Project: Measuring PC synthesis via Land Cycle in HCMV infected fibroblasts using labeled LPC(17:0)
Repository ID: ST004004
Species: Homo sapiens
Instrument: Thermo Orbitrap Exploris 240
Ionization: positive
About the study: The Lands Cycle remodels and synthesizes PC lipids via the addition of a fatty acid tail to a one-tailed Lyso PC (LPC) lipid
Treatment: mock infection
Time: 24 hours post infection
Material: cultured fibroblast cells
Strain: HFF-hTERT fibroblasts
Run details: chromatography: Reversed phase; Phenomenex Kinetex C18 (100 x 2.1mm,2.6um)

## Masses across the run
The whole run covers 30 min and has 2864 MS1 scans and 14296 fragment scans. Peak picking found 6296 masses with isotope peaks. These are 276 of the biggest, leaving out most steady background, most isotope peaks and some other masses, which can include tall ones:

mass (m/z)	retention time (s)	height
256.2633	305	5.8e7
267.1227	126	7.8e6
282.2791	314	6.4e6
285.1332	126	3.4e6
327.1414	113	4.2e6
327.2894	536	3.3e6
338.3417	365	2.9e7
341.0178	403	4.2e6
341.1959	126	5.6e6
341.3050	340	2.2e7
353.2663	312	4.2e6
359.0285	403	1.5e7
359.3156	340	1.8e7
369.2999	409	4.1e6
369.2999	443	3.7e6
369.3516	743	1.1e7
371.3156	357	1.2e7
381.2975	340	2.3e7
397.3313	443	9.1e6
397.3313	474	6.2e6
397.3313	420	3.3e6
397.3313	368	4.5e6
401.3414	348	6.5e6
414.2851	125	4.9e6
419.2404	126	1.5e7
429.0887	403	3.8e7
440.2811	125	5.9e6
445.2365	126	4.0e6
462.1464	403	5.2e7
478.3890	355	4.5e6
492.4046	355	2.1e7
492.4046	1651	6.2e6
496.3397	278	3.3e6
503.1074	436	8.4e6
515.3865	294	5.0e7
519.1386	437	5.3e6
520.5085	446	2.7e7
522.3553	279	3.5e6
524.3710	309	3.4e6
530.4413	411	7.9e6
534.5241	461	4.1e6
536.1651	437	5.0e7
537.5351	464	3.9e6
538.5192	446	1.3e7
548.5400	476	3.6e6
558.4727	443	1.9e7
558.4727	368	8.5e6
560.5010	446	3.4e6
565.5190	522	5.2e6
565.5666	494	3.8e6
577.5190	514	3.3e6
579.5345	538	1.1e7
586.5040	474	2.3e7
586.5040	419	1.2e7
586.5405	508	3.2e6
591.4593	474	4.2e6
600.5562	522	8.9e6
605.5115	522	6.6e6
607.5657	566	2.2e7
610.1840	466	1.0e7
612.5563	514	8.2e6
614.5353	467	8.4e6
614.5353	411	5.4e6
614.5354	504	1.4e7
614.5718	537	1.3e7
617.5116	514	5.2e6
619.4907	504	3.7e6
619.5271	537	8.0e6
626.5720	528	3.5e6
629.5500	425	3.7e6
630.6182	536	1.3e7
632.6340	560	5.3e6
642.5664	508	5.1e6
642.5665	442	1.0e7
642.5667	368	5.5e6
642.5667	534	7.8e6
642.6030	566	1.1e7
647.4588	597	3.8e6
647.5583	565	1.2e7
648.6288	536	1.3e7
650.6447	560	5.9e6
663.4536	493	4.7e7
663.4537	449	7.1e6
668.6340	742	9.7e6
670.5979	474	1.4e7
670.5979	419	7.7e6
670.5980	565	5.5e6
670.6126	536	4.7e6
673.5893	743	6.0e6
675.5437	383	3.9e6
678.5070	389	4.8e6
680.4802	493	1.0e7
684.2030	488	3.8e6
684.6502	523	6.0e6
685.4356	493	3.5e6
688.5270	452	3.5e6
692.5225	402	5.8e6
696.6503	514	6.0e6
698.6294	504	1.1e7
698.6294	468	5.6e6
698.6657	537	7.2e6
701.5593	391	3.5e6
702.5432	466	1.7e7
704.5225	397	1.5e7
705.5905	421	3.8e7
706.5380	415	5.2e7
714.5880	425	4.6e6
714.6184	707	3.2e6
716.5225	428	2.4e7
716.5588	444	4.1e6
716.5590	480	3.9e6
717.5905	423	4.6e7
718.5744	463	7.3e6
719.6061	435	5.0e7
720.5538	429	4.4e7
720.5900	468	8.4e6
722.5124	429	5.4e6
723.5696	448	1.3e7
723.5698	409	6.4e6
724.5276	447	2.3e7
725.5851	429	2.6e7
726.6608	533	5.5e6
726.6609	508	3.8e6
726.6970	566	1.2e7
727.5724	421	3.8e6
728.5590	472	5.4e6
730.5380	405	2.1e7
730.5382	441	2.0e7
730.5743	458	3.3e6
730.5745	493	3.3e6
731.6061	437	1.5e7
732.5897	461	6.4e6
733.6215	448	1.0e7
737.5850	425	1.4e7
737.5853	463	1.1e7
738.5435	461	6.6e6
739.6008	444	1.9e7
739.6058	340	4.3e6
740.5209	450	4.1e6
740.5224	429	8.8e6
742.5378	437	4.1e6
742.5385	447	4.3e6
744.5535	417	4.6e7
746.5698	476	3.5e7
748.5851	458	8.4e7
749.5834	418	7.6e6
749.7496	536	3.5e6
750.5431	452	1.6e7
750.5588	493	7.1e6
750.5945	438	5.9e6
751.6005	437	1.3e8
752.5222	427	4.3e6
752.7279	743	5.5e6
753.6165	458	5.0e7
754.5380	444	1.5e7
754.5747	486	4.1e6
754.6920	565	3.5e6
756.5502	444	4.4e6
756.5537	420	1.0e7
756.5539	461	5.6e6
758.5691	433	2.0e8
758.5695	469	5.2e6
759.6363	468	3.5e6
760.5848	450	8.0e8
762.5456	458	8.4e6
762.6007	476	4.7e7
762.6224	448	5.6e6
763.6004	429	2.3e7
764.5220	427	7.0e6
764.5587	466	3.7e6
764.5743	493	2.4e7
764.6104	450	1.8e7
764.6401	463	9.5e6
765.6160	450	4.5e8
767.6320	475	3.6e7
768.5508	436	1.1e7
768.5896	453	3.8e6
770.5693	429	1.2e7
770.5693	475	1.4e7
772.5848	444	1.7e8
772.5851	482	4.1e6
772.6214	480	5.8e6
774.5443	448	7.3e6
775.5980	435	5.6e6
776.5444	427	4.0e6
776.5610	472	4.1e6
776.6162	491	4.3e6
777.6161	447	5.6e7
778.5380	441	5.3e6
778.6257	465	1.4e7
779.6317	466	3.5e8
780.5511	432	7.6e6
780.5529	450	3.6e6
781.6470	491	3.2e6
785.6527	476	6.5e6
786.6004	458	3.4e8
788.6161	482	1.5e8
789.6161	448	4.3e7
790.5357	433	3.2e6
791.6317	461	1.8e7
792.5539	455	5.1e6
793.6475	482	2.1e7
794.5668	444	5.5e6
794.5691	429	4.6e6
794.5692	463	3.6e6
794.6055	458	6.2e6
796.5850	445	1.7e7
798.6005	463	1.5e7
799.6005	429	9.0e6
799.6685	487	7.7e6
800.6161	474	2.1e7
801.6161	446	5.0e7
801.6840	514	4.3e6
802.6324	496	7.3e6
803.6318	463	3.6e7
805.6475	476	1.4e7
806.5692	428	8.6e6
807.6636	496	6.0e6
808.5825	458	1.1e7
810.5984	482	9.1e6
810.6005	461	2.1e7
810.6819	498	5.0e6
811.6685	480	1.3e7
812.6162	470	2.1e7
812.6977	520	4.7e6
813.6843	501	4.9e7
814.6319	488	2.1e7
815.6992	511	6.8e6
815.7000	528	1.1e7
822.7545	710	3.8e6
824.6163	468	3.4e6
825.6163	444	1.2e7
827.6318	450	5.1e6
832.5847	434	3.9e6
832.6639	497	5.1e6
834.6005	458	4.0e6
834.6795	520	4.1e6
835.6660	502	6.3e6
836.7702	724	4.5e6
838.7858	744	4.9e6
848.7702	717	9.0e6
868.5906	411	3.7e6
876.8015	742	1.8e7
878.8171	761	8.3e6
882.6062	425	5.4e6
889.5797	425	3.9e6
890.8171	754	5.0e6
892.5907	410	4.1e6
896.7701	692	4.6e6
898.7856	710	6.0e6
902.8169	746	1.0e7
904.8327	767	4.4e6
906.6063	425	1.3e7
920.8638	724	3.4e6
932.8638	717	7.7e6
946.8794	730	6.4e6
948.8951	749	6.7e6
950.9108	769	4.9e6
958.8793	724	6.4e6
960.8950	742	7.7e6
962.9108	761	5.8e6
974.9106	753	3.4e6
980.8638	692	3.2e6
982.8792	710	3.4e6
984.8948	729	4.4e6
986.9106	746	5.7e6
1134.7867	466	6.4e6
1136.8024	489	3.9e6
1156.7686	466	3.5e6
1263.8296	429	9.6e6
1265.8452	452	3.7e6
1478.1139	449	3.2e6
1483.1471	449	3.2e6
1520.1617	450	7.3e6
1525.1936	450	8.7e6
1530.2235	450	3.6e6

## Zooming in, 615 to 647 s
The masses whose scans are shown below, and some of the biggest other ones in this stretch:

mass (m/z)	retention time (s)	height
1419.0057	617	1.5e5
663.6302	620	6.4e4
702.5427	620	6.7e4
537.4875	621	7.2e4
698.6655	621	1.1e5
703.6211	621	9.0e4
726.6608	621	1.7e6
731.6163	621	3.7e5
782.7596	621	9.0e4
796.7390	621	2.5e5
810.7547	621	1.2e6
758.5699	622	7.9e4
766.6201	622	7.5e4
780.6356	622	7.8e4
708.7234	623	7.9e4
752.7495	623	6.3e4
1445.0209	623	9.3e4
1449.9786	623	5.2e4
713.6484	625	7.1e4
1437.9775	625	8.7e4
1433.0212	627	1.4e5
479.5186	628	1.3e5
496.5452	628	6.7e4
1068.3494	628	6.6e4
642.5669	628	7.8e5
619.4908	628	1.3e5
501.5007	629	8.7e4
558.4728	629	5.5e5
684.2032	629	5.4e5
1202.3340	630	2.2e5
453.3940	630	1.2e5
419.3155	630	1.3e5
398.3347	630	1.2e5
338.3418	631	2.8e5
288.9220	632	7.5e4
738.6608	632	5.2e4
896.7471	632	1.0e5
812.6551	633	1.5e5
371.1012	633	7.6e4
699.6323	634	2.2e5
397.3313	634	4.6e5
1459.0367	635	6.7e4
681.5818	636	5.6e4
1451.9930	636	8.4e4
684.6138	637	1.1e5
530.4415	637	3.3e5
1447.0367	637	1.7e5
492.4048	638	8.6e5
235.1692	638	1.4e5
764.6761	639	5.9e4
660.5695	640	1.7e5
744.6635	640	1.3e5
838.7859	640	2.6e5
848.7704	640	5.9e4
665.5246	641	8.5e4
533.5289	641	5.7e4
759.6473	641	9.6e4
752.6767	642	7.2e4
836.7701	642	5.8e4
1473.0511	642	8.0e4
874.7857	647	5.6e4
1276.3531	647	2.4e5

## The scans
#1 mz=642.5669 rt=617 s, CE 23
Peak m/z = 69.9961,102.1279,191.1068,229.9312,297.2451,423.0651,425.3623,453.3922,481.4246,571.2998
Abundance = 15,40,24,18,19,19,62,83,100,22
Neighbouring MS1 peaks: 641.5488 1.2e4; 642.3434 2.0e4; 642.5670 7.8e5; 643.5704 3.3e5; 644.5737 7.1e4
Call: Composition C38H76NO6+; not identified further. Likely class: Glycerolipids.
Annotated peaks:
- 191.1068: C12H15O2+
- 297.2451: C21H31N+•
- 425.3623: C26H49O4+
- 481.4246: C30H57O4+

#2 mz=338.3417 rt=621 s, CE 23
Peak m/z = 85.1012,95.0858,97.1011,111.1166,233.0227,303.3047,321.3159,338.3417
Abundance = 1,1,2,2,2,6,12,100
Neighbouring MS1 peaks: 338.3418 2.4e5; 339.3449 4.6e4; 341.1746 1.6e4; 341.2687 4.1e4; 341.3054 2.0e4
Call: Composition C22H44NO+; not identified further.
Annotated peaks:
- 85.1012: C6H13+
- 95.0858: C7H11+
- 97.1011: C7H13+
- 111.1166: C8H15+
- 303.3047: C22H39+
- 321.3159: C22H41O+
- 338.3417: C22H44NO+ precursor

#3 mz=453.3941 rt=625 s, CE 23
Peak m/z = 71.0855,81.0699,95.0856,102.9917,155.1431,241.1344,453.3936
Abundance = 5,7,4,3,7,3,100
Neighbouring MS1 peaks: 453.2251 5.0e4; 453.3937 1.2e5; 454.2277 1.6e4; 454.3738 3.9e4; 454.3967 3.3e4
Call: Composition C28H53O4+; not identified further.
Annotated peaks:
- 71.0855: C5H11+
- 81.0699: C6H9+
- 95.0856: C7H11+
- 155.1431: C10H19O+
- 453.3936: C28H53O4+ precursor

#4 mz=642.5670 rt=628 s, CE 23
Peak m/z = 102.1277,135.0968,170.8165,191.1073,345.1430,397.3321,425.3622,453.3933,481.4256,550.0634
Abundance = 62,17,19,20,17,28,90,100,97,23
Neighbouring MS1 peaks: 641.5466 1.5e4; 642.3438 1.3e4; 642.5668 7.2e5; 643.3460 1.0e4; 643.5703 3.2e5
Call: Composition C38H76NO6+; not identified further.
Annotated peaks:
- 191.1073: C12H15O2+
- 397.3321: C24H45O4+
- 425.3622: C26H49O4+
- 453.3933: C28H53O4+
- 481.4256: C30H57O4+

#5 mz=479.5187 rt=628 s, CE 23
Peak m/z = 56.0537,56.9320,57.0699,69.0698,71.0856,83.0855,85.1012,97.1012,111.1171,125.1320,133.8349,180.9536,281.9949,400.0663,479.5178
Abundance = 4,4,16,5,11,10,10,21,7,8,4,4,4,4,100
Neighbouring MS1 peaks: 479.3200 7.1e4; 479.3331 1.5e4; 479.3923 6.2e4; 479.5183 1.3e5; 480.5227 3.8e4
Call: C33H67O+; most likely C33H66O as [M+H]+. No structure assigned. The spectrum may be mixed.
Annotated peaks:
- 57.0699: C4H9+
- 69.0698: C5H9+
- 71.0856: C5H11+
- 83.0855: C6H11+
- 85.1012: C6H13+
- 97.1012: C7H13+
- 111.1171: C8H15+
- 125.1320: C9H17+
- 479.5178: C33H67O+ precursor

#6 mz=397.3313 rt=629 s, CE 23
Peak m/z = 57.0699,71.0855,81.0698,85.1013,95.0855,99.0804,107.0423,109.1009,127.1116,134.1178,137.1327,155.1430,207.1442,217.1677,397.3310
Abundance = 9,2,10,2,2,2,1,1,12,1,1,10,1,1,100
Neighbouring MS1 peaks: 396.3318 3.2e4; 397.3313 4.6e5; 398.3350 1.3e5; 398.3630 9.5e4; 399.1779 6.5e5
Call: Composition C24H45O4+; not identified further.
Annotated peaks:
- 57.0699: C4H9+
- 71.0855: C5H11+
- 81.0698: C6H9+
- 85.1013: C6H13+
- 95.0855: C7H11+
- 99.0804: C6H11O+
- 109.1009: C8H13+
- 127.1116: C8H15O+
- 137.1327: C10H17+
- 155.1430: C10H19O+
- 397.3310: C24H45O4+ precursor

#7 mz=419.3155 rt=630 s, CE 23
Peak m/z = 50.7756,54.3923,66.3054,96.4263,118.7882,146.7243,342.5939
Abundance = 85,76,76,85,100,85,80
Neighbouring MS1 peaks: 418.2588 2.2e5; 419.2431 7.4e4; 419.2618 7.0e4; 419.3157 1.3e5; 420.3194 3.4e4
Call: Tentative composition C26H43O4+. A better scan would help confirm this. Much of the strong signal is not assigned to this ion. The spectrum may be mixed.

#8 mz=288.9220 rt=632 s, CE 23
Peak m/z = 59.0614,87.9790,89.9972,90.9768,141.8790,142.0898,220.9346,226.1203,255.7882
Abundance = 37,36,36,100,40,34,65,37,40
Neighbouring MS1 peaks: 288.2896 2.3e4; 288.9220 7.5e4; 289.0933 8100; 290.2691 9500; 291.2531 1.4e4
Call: Likely inorganic or metal-containing ion.

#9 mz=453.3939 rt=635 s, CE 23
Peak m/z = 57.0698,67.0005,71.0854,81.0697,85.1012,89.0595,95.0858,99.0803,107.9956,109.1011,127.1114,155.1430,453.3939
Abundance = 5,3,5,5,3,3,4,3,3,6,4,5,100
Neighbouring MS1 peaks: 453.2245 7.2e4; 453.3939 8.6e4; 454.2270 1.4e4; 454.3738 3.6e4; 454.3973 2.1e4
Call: Composition C28H53O4+; not identified further.
Annotated peaks:
- 57.0698: C4H9+
- 71.0854: C5H11+
- 81.0697: C6H9+
- 85.1012: C6H13+
- 95.0858: C7H11+
- 99.0803: C6H11O+
- 109.1011: C8H13+
- 127.1114: C8H15O+
- 155.1430: C10H19O+
- 453.3939: C28H53O4+ precursor

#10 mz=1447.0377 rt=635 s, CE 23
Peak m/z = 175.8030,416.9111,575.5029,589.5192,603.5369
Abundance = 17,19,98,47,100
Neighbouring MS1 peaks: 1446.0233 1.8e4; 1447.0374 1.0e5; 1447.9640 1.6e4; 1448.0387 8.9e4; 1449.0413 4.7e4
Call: Tentative composition C79H150NO17P2+. Much of the strong signal is not assigned to this ion.

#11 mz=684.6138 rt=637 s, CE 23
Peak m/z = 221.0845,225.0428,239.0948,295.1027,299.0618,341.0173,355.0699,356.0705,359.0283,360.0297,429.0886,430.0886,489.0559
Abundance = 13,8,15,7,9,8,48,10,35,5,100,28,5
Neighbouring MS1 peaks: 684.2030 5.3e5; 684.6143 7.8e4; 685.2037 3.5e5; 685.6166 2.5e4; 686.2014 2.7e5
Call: Likely siloxane background ion. The spectrum may be mixed.

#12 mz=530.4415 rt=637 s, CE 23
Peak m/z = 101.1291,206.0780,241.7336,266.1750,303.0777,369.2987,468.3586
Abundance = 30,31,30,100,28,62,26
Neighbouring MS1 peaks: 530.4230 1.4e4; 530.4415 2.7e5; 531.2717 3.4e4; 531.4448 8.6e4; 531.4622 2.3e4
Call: Tentative composition C30H60NO6+.
Annotated peaks:
- 266.1750: C15H24NO3+
- 369.2987: C22H41O4+

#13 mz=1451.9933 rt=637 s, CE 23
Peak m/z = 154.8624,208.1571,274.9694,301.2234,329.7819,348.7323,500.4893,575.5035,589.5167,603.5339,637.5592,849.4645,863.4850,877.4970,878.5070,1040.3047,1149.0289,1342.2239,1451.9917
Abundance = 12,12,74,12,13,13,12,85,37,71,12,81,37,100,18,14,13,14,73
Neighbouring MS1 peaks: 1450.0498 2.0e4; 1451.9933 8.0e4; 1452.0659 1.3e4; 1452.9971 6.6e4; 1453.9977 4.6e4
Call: Tentative composition C79H146NaO17P2+. Much of the strong signal is not assigned to this ion.

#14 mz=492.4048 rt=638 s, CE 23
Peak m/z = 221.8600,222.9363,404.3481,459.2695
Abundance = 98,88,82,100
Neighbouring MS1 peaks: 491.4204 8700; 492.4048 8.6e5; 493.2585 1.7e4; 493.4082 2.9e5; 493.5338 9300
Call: Tentative composition C30H54NO4+. A better scan would help confirm this. Much of the strong signal is not assigned to this ion.

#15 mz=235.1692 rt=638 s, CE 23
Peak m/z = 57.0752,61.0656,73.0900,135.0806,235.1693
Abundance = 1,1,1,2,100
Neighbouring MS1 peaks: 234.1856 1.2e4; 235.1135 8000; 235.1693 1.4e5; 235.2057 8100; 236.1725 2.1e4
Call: Composition C15H23O2+; not identified further.
Annotated peaks:
- 61.0656: C3H9O+
- 135.0806: C9H11O+
- 235.1693: C15H23O2+ precursor

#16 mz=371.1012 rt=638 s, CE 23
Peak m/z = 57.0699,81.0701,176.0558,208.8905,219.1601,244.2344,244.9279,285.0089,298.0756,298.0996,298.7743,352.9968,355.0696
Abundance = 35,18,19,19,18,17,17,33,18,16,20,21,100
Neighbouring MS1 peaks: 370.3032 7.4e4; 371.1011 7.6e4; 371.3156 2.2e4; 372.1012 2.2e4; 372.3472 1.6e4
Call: No annotation.

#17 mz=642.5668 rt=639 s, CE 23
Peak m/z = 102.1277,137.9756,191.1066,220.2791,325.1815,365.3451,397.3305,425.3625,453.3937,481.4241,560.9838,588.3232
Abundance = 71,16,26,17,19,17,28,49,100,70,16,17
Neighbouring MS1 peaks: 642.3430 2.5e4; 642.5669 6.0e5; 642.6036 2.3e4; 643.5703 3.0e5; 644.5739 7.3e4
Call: Composition C38H76NO6+; not identified further.
Annotated peaks:
- 191.1066: C12H15O2+
- 397.3305: C24H45O4+
- 425.3625: C26H49O4+
- 453.3937: C28H53O4+
- 481.4241: C30H57O4+

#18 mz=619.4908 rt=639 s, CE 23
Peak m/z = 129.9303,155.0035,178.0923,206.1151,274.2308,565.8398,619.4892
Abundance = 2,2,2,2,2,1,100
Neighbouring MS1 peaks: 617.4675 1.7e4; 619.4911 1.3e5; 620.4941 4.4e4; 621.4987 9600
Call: Composition C36H68NaO6+; not identified further. This ion alone may not settle the call.

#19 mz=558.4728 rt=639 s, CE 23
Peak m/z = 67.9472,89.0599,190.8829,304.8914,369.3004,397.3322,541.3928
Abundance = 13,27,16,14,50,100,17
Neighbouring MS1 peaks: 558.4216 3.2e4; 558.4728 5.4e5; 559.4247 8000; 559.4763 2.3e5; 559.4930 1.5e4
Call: Tentative composition C32H64NO6+.
Annotated peaks:
- 369.3004: C22H41O4+
- 397.3322: C24H45O4+

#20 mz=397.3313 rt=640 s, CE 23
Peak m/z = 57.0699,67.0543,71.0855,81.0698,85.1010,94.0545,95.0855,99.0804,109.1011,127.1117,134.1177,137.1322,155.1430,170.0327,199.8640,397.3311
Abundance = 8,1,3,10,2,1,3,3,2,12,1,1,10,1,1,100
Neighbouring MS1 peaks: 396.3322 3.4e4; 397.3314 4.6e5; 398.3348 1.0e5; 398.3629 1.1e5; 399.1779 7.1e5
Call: Composition C24H45O4+; not identified further. May be an in-source fragment.
Annotated peaks:
- 57.0699: C4H9+
- 67.0543: C5H7+
- 71.0855: C5H11+
- 81.0698: C6H9+
- 85.1010: C6H13+
- 95.0855: C7H11+
- 99.0804: C6H11O+
- 109.1011: C8H13+
- 127.1117: C8H15O+
- 137.1322: C10H17+
- 155.1430: C10H19O+
- 397.3311: C24H45O4+ precursor

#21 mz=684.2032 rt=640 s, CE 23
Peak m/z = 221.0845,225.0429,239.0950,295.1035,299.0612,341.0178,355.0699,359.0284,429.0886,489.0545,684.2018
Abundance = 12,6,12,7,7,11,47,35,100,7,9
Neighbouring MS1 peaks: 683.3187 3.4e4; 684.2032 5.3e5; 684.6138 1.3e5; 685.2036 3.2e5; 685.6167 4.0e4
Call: Likely siloxane background ion.

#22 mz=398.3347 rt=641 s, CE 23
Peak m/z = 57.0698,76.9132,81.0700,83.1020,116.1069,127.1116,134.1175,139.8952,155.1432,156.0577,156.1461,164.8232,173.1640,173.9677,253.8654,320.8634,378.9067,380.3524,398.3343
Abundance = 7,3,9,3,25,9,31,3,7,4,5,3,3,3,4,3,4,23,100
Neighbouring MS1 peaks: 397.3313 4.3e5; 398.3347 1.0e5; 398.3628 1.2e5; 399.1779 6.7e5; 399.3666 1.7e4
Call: Composition C24H45O4+; not identified further. What was isolated is the M+1 isotope of that ion. The spectrum may be mixed.

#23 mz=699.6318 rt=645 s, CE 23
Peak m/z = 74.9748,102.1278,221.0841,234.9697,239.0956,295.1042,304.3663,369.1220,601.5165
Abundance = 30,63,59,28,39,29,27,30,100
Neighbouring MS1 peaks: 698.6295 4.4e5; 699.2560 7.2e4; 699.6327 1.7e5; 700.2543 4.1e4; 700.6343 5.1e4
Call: Tentative composition C42H84NO6+. What was isolated is the M+1 isotope of that ion.

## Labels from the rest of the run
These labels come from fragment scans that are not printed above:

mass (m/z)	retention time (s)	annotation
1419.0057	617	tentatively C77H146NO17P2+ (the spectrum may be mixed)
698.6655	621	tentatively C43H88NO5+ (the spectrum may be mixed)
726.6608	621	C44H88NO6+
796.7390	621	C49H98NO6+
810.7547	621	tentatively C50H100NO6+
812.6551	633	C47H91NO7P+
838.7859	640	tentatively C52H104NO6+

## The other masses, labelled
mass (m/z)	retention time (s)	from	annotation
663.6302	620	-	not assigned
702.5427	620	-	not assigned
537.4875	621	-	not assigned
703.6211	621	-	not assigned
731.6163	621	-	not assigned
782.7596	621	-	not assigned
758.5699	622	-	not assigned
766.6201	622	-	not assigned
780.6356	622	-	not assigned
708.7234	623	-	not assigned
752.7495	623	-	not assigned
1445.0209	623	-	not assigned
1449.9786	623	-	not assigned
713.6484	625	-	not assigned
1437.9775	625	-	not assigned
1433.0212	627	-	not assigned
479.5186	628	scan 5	probably C33H66O [M+H]+ (the spectrum may be mixed)
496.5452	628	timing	probably [M+NH4]+ of the molecule that gives 479.5186 (C33H66O)
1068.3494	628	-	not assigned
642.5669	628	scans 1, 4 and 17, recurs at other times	C38H76NO6+ (perhaps background, or a peak's tail)
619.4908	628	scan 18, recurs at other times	probably C36H68NaO6+ (perhaps background, or a peak's tail)
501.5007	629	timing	probably [M+Na]+ of the molecule that gives 479.5186 (C33H66O)
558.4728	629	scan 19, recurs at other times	tentatively C32H64NO6+ (perhaps background, or a peak's tail)
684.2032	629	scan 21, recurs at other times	probably a siloxane background ion (perhaps background, or a peak's tail)
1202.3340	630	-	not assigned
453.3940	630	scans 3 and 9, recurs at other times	C28H53O4+ (perhaps background, or a peak's tail)
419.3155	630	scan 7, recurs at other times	tentatively C26H43O4+ (the spectrum may be mixed) (perhaps background, or a peak's tail)
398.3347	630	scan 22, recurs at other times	perhaps an isotope peak of C24H45O4+ (perhaps background, or a peak's tail)
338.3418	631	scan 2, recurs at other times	C22H44NO+ (perhaps background, or a peak's tail)
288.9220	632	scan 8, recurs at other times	probably an inorganic or metal-containing ion (perhaps background, or a peak's tail)
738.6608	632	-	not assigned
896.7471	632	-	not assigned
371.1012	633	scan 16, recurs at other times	not assigned (perhaps background, or a peak's tail)
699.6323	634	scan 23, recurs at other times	perhaps an isotope peak of C42H84NO6+ (perhaps background, or a peak's tail)
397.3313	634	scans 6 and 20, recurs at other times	C24H45O4+ (perhaps background, or a peak's tail)
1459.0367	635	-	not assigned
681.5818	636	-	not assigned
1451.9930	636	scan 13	tentatively C79H146NaO17P2+ (the spectrum may be mixed)
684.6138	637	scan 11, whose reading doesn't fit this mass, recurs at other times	not assigned (perhaps background, or a peak's tail)
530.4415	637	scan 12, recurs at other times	tentatively C30H60NO6+ (perhaps background, or a peak's tail)
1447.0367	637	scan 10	tentatively C79H150NO17P2+ (the spectrum may be mixed)
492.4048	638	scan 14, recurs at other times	tentatively C30H54NO4+ (the spectrum may be mixed) (perhaps background, or a peak's tail)
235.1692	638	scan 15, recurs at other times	C15H23O2+ (perhaps background, or a peak's tail)
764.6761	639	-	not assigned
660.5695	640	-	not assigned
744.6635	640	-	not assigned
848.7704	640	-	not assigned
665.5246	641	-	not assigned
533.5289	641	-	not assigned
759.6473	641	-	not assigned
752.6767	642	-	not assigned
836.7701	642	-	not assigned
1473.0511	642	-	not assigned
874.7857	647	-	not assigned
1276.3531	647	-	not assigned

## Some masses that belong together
- At 628 s, 3 masses probably come from one molecule, C33H66O: 479.5186 [M+H]+, 501.5007 [M+Na]+ and 496.5452 [M+NH4]+.